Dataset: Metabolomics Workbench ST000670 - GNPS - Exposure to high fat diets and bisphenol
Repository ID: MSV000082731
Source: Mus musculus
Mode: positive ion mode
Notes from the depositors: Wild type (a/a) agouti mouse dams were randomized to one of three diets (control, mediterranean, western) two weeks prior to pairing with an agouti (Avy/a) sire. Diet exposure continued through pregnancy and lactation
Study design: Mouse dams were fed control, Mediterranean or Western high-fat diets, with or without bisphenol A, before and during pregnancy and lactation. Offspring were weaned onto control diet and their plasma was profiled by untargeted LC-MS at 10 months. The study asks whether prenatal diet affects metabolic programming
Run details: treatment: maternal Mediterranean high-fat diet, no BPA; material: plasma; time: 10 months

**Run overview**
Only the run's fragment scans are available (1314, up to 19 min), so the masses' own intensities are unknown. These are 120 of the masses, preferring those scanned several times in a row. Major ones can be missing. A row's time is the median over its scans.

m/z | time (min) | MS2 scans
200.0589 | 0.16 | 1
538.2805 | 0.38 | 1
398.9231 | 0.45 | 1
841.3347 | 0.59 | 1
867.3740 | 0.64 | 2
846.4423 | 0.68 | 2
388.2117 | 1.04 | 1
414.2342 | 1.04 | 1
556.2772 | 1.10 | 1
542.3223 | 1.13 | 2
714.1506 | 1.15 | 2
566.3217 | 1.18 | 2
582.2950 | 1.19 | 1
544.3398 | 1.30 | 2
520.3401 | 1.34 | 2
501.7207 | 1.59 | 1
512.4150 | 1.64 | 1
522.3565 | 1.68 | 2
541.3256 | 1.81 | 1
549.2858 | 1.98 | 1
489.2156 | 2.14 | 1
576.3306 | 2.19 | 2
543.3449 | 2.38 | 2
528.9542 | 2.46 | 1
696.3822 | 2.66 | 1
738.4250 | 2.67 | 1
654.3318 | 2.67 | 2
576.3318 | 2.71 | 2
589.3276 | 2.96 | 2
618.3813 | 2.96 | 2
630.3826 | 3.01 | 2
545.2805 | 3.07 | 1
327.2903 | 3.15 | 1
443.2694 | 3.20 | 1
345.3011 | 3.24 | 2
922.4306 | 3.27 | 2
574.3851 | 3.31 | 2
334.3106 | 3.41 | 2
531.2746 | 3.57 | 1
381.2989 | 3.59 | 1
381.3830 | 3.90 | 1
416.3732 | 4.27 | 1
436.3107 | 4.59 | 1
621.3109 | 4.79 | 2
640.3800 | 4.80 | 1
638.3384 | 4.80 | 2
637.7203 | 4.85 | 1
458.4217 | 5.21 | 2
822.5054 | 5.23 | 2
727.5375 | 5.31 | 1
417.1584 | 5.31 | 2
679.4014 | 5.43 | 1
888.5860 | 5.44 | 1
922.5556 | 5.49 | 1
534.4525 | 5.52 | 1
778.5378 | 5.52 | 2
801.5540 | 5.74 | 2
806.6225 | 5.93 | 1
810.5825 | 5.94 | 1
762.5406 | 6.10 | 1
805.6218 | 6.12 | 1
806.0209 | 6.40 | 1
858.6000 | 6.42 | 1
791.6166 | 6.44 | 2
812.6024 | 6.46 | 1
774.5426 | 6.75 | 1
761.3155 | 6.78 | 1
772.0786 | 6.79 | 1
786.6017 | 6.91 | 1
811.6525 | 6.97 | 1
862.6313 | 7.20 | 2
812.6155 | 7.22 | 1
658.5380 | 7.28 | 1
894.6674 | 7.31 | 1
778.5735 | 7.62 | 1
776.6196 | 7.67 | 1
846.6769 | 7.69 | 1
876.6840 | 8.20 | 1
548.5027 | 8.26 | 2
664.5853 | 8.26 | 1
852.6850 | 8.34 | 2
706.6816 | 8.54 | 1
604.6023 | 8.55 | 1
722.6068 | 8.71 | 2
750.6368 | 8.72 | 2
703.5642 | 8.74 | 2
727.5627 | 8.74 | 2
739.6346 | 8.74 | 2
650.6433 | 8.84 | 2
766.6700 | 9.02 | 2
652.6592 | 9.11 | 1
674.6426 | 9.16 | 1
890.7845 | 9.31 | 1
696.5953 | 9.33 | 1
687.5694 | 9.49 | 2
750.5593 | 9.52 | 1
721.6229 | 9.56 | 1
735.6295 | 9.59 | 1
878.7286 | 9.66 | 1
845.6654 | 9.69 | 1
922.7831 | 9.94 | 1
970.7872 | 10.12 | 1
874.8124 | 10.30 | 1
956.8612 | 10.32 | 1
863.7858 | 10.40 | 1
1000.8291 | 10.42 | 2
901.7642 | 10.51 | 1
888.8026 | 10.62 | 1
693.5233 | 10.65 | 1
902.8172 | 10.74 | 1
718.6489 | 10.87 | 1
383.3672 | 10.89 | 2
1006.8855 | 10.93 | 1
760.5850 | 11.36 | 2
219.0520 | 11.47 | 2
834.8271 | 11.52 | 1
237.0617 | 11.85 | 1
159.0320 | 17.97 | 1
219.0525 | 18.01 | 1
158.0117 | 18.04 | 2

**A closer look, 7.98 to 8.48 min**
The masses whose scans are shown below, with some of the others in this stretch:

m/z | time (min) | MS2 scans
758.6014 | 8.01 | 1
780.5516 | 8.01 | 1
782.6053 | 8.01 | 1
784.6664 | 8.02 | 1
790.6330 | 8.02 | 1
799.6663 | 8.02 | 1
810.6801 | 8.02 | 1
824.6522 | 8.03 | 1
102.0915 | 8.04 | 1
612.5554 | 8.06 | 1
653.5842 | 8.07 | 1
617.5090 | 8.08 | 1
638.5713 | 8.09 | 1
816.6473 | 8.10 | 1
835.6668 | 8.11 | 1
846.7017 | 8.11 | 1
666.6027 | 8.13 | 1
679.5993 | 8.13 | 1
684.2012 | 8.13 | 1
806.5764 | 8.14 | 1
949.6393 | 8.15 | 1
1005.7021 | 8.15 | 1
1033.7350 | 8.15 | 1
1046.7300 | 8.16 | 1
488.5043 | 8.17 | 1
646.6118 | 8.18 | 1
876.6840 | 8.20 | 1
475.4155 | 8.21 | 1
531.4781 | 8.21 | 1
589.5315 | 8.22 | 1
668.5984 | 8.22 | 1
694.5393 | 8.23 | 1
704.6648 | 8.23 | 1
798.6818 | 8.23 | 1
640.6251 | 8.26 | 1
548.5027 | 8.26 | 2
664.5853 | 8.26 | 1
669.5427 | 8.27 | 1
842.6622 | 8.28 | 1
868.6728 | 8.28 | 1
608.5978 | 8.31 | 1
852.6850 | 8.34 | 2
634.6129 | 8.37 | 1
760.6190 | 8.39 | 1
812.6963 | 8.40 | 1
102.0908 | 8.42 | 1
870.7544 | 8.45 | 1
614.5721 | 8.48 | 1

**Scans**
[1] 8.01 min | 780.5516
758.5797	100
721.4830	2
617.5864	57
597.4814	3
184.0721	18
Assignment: Best ion formula, uncertain: C44H79NO8P+.

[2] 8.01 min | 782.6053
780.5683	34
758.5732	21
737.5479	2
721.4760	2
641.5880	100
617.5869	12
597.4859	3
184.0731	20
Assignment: Best ion formula, uncertain: C45H85NO7P+.
Peaks: 184.0731 = C5H15NO4P+; 617.5869 = C41H77O3+; 641.5880 = C43H77O3+

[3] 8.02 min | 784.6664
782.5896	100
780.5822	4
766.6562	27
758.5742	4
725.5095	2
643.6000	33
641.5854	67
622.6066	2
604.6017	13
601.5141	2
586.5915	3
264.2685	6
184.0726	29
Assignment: The ion is C46H90NO8+.
Peaks: 264.2685 = C18H34N+; 604.6017 = C40H78NO2+; 641.5854 = C43H77O3+; 643.6000 = C43H79O3+; 766.6562 = C46H88NO7+ (H2O lost)

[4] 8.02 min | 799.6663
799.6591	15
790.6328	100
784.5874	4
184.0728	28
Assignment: Best ion formula, uncertain: C46H92N2O6P+. Much of the strong signal is not assigned to this ion.

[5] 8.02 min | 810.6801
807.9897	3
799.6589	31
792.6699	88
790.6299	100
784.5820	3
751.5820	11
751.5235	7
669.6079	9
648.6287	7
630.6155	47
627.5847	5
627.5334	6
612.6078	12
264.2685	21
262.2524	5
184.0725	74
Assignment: Losses from the precursor: H2O to 792.6699, C6H12O6 to 630.6155. No confident formula. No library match.

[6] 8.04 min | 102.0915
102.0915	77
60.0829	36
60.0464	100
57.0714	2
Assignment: Best ion formula, uncertain: C5H12NO+.

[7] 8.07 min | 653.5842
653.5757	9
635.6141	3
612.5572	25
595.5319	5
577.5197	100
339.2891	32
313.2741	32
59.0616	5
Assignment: Best ion formula, uncertain: C39H77N2O5+. This scan alone may not settle the call.
Peaks: 313.2741 = C19H37O3+; 339.2891 = C21H39O3+; 577.5197 = C37H69O4+ (C2H8N2O lost); 595.5319 = C37H71O5+ (C2H6N2 lost); 612.5572 = C37H74NO5+ (C2H3N lost); 653.5757 = C39H77N2O5+ precursor
Ranked candidates for C39H73NO5 [M+NH4]+: CCCCCCCCC=CCCCCCCCC(=O)OCC(CON)OC(=O)CCCCCCCC=CCCCCCCCC 0.26; not listed 0.74

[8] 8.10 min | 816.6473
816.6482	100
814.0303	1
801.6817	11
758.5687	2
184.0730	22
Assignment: Ion C46H91NO8P+, likely [M+H]+ of C46H90NO8P; structure open.
Peaks: 184.0730 = C5H15NO4P+; 758.5687 = C42H81NO8P+ (C4H10 lost); 816.6482 = C46H91NO8P+ precursor

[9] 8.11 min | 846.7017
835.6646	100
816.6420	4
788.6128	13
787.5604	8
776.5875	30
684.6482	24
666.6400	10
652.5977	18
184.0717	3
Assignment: Best ion formula, uncertain: C48H96NO10+. Much of the strong signal is not assigned to this ion.

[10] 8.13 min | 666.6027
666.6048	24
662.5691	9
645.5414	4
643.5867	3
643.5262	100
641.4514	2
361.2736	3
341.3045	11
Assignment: Best ion formula, uncertain: C41H80NO5+. Much of the strong signal is not assigned to this ion.

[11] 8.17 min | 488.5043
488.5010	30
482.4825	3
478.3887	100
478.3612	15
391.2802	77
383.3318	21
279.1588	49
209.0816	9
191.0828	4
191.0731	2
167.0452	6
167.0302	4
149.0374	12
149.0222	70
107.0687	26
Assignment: The ion is C30H66NO3+. This scan alone may not settle the call. Much of the strong signal is not assigned to this ion.

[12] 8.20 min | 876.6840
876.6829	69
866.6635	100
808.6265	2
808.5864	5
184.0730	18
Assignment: Best ion formula, uncertain: C52H95NO7P+. This scan alone may not settle the call. Much of the strong signal is not assigned to this ion.

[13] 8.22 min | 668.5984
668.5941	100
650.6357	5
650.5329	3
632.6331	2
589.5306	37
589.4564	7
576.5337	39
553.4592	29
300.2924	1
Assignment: Ion C42H79NNaO3+, likely [M+Na]+ of C42H79NO3; structure open. This scan alone may not settle the call.
Peaks: 553.4592 = C35H62NaO3+; 668.5941 = C42H79NNaO3+ precursor

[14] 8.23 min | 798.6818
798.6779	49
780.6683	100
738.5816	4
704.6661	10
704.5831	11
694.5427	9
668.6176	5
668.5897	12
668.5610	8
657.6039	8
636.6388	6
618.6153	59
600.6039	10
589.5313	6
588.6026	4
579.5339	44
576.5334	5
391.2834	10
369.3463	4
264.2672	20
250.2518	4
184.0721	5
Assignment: Ion C47H92NO8+, likely [M+H]+ of C47H91NO8; structure open. Likely class: Sphingolipids.
Peaks: 250.2518 = C17H32N+; 264.2672 = C18H34N+; 391.2834 = C24H39O4+; 576.5334 = C37H70NO3+; 579.5339 = C37H71O4+; 600.6039 = C41H78NO+; 618.6153 = C41H80NO2+; 657.6039 = C40H81O6+; 668.6176 = C41H82NO5+; 780.6683 = C47H90NO7+ (H2O lost); 798.6779 = C47H92NO8+ precursor

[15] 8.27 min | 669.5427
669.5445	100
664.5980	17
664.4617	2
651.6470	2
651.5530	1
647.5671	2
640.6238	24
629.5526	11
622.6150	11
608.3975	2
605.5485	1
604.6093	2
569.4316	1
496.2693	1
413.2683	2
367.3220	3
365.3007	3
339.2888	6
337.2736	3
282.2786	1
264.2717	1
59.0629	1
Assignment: Best ion formula, uncertain: C41H74NaO5+.

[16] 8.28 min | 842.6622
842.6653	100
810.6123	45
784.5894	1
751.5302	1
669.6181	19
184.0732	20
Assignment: Ion C48H93NO8P+, likely [M+H]+ of C48H92NO8P; structure open.
Peaks: 184.0732 = C5H15NO4P+; 669.6181 = C45H81O3+; 810.6123 = C47H87O8P+•; 842.6653 = C48H93NO8P+ precursor

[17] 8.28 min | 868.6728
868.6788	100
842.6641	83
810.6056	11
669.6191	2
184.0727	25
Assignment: Best ion formula, uncertain: C50H95NO8P+. This ion alone may not settle the call.
Peaks: 184.0727 = C5H15NO4P+; 842.6641 = C48H93NO8P+ (C2H2 lost); 868.6788 = C50H95NO8P+ precursor

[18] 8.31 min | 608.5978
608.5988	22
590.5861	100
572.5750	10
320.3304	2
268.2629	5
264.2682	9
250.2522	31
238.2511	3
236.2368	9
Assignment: Ion C39H78NO3+, likely [M+H]+ of C39H77NO3; structure open.
Peaks: 236.2368 = C16H30N+; 250.2522 = C17H32N+; 264.2682 = C18H34N+; 268.2629 = C17H34NO+; 572.5750 = C39H74NO+ (2 H2O lost); 590.5861 = C39H76NO2+ (H2O lost); 608.5988 = C39H78NO3+ precursor

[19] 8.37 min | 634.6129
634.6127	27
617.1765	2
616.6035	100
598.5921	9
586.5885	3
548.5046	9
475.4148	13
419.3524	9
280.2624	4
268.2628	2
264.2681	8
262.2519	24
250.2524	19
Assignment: Ion C41H80NO3+, likely [M+H]+ of C41H79NO3; structure open.
Peaks: 250.2524 = C17H32N+; 262.2519 = C18H32N+; 264.2681 = C18H34N+; 548.5046 = C35H66NO3+ (C6H14 lost); 598.5921 = C41H76NO+ (2 H2O lost); 616.6035 = C41H78NO2+ (H2O lost); 634.6127 = C41H80NO3+ precursor

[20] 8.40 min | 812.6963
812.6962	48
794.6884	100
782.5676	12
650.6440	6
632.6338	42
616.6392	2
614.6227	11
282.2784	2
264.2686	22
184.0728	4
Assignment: Ion C48H94NO8+, likely [M+H]+ of C48H93NO8; structure open. Likely class: Sphingolipids.
Peaks: 264.2686 = C18H34N+; 614.6227 = C42H80NO+; 632.6338 = C42H82NO2+; 650.6440 = C42H84NO3+; 794.6884 = C48H92NO7+ (H2O lost); 812.6962 = C48H94NO8+ precursor

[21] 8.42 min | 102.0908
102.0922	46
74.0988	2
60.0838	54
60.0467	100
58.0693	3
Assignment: Best ion formula, uncertain: C5H12NO+.

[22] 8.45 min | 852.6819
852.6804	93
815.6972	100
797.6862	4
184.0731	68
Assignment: Best ion formula, uncertain: C50H95NO7P+.

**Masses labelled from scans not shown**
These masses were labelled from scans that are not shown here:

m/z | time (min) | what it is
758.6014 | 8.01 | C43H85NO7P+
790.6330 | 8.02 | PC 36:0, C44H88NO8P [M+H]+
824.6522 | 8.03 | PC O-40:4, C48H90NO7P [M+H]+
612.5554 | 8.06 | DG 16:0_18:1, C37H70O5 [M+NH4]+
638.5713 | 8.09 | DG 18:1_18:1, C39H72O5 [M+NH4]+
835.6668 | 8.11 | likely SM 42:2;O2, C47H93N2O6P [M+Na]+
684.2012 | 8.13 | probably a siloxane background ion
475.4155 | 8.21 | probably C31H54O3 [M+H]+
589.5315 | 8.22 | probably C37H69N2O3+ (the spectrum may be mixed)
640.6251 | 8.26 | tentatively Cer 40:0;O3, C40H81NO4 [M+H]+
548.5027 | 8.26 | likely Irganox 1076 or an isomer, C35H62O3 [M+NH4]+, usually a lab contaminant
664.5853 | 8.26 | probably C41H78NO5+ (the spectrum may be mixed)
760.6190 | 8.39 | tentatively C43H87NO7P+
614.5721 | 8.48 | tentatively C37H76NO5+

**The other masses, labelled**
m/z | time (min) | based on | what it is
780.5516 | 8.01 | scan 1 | tentatively C44H79NO8P+
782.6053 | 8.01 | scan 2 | tentatively C45H85NO7P+
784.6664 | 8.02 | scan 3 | C46H90NO8+
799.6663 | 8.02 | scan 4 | tentatively C46H92N2O6P+ (the spectrum may be mixed)
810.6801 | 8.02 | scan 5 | unknown
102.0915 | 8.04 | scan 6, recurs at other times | tentatively C5H12NO+ (perhaps background, or a peak's tail)
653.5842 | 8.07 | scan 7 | tentatively C39H77N2O5+
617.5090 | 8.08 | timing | probably [M+Na]+ of the molecule that gives 612.5554 (DG 16:0_18:1)
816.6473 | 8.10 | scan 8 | probably C46H90NO8P [M+H]+
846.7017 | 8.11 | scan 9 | tentatively C48H96NO10+ (the spectrum may be mixed)
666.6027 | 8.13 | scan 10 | tentatively C41H80NO5+ (the spectrum may be mixed)
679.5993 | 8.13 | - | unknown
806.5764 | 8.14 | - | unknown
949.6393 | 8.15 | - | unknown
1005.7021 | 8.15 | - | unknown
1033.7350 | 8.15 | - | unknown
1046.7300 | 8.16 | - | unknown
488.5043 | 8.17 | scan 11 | probably C30H66NO3+ (the spectrum may be mixed)
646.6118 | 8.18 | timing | probably [M+H]+ of the molecule that gives 668.5984 (C42H79NO3)
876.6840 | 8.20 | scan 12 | tentatively C52H95NO7P+ (the spectrum may be mixed)
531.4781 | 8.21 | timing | probably [M+H]+ of the molecule that gives 548.5027 (likely Irganox 1076 or an isomer), usually a lab contaminant
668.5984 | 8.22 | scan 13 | probably C42H79NO3 [M+Na]+
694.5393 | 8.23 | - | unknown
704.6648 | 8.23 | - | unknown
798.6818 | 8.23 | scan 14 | probably C47H91NO8 [M+H]+
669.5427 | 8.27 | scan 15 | tentatively C41H74NaO5+
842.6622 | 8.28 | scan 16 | probably C48H92NO8P [M+H]+
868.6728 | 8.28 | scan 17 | tentatively C50H95NO8P+
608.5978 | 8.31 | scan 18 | probably C39H77NO3 [M+H]+
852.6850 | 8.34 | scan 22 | tentatively C50H95NO7P+
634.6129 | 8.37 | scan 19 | probably C41H79NO3 [M+H]+
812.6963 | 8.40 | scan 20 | probably C48H93NO8 [M+H]+
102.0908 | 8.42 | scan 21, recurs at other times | tentatively C5H12NO+ (perhaps background, or a peak's tail)
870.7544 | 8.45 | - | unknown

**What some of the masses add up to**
- At 8.06 min, 2 masses probably come from one molecule, DG 16:0_18:1 (C37H70O5): 612.5554 [M+NH4]+ and 617.5090 [M+Na]+.
- At 8.22 min, 2 masses probably come from one molecule, C42H79NO3: 668.5984 [M+Na]+ and 646.6118 [M+H]+.
- At 8.26 min, 2 masses probably come from one molecule, likely Irganox 1076 or an isomer (C35H62O3), usually a lab contaminant: 548.5027 [M+NH4]+ and 531.4781 [M+H]+.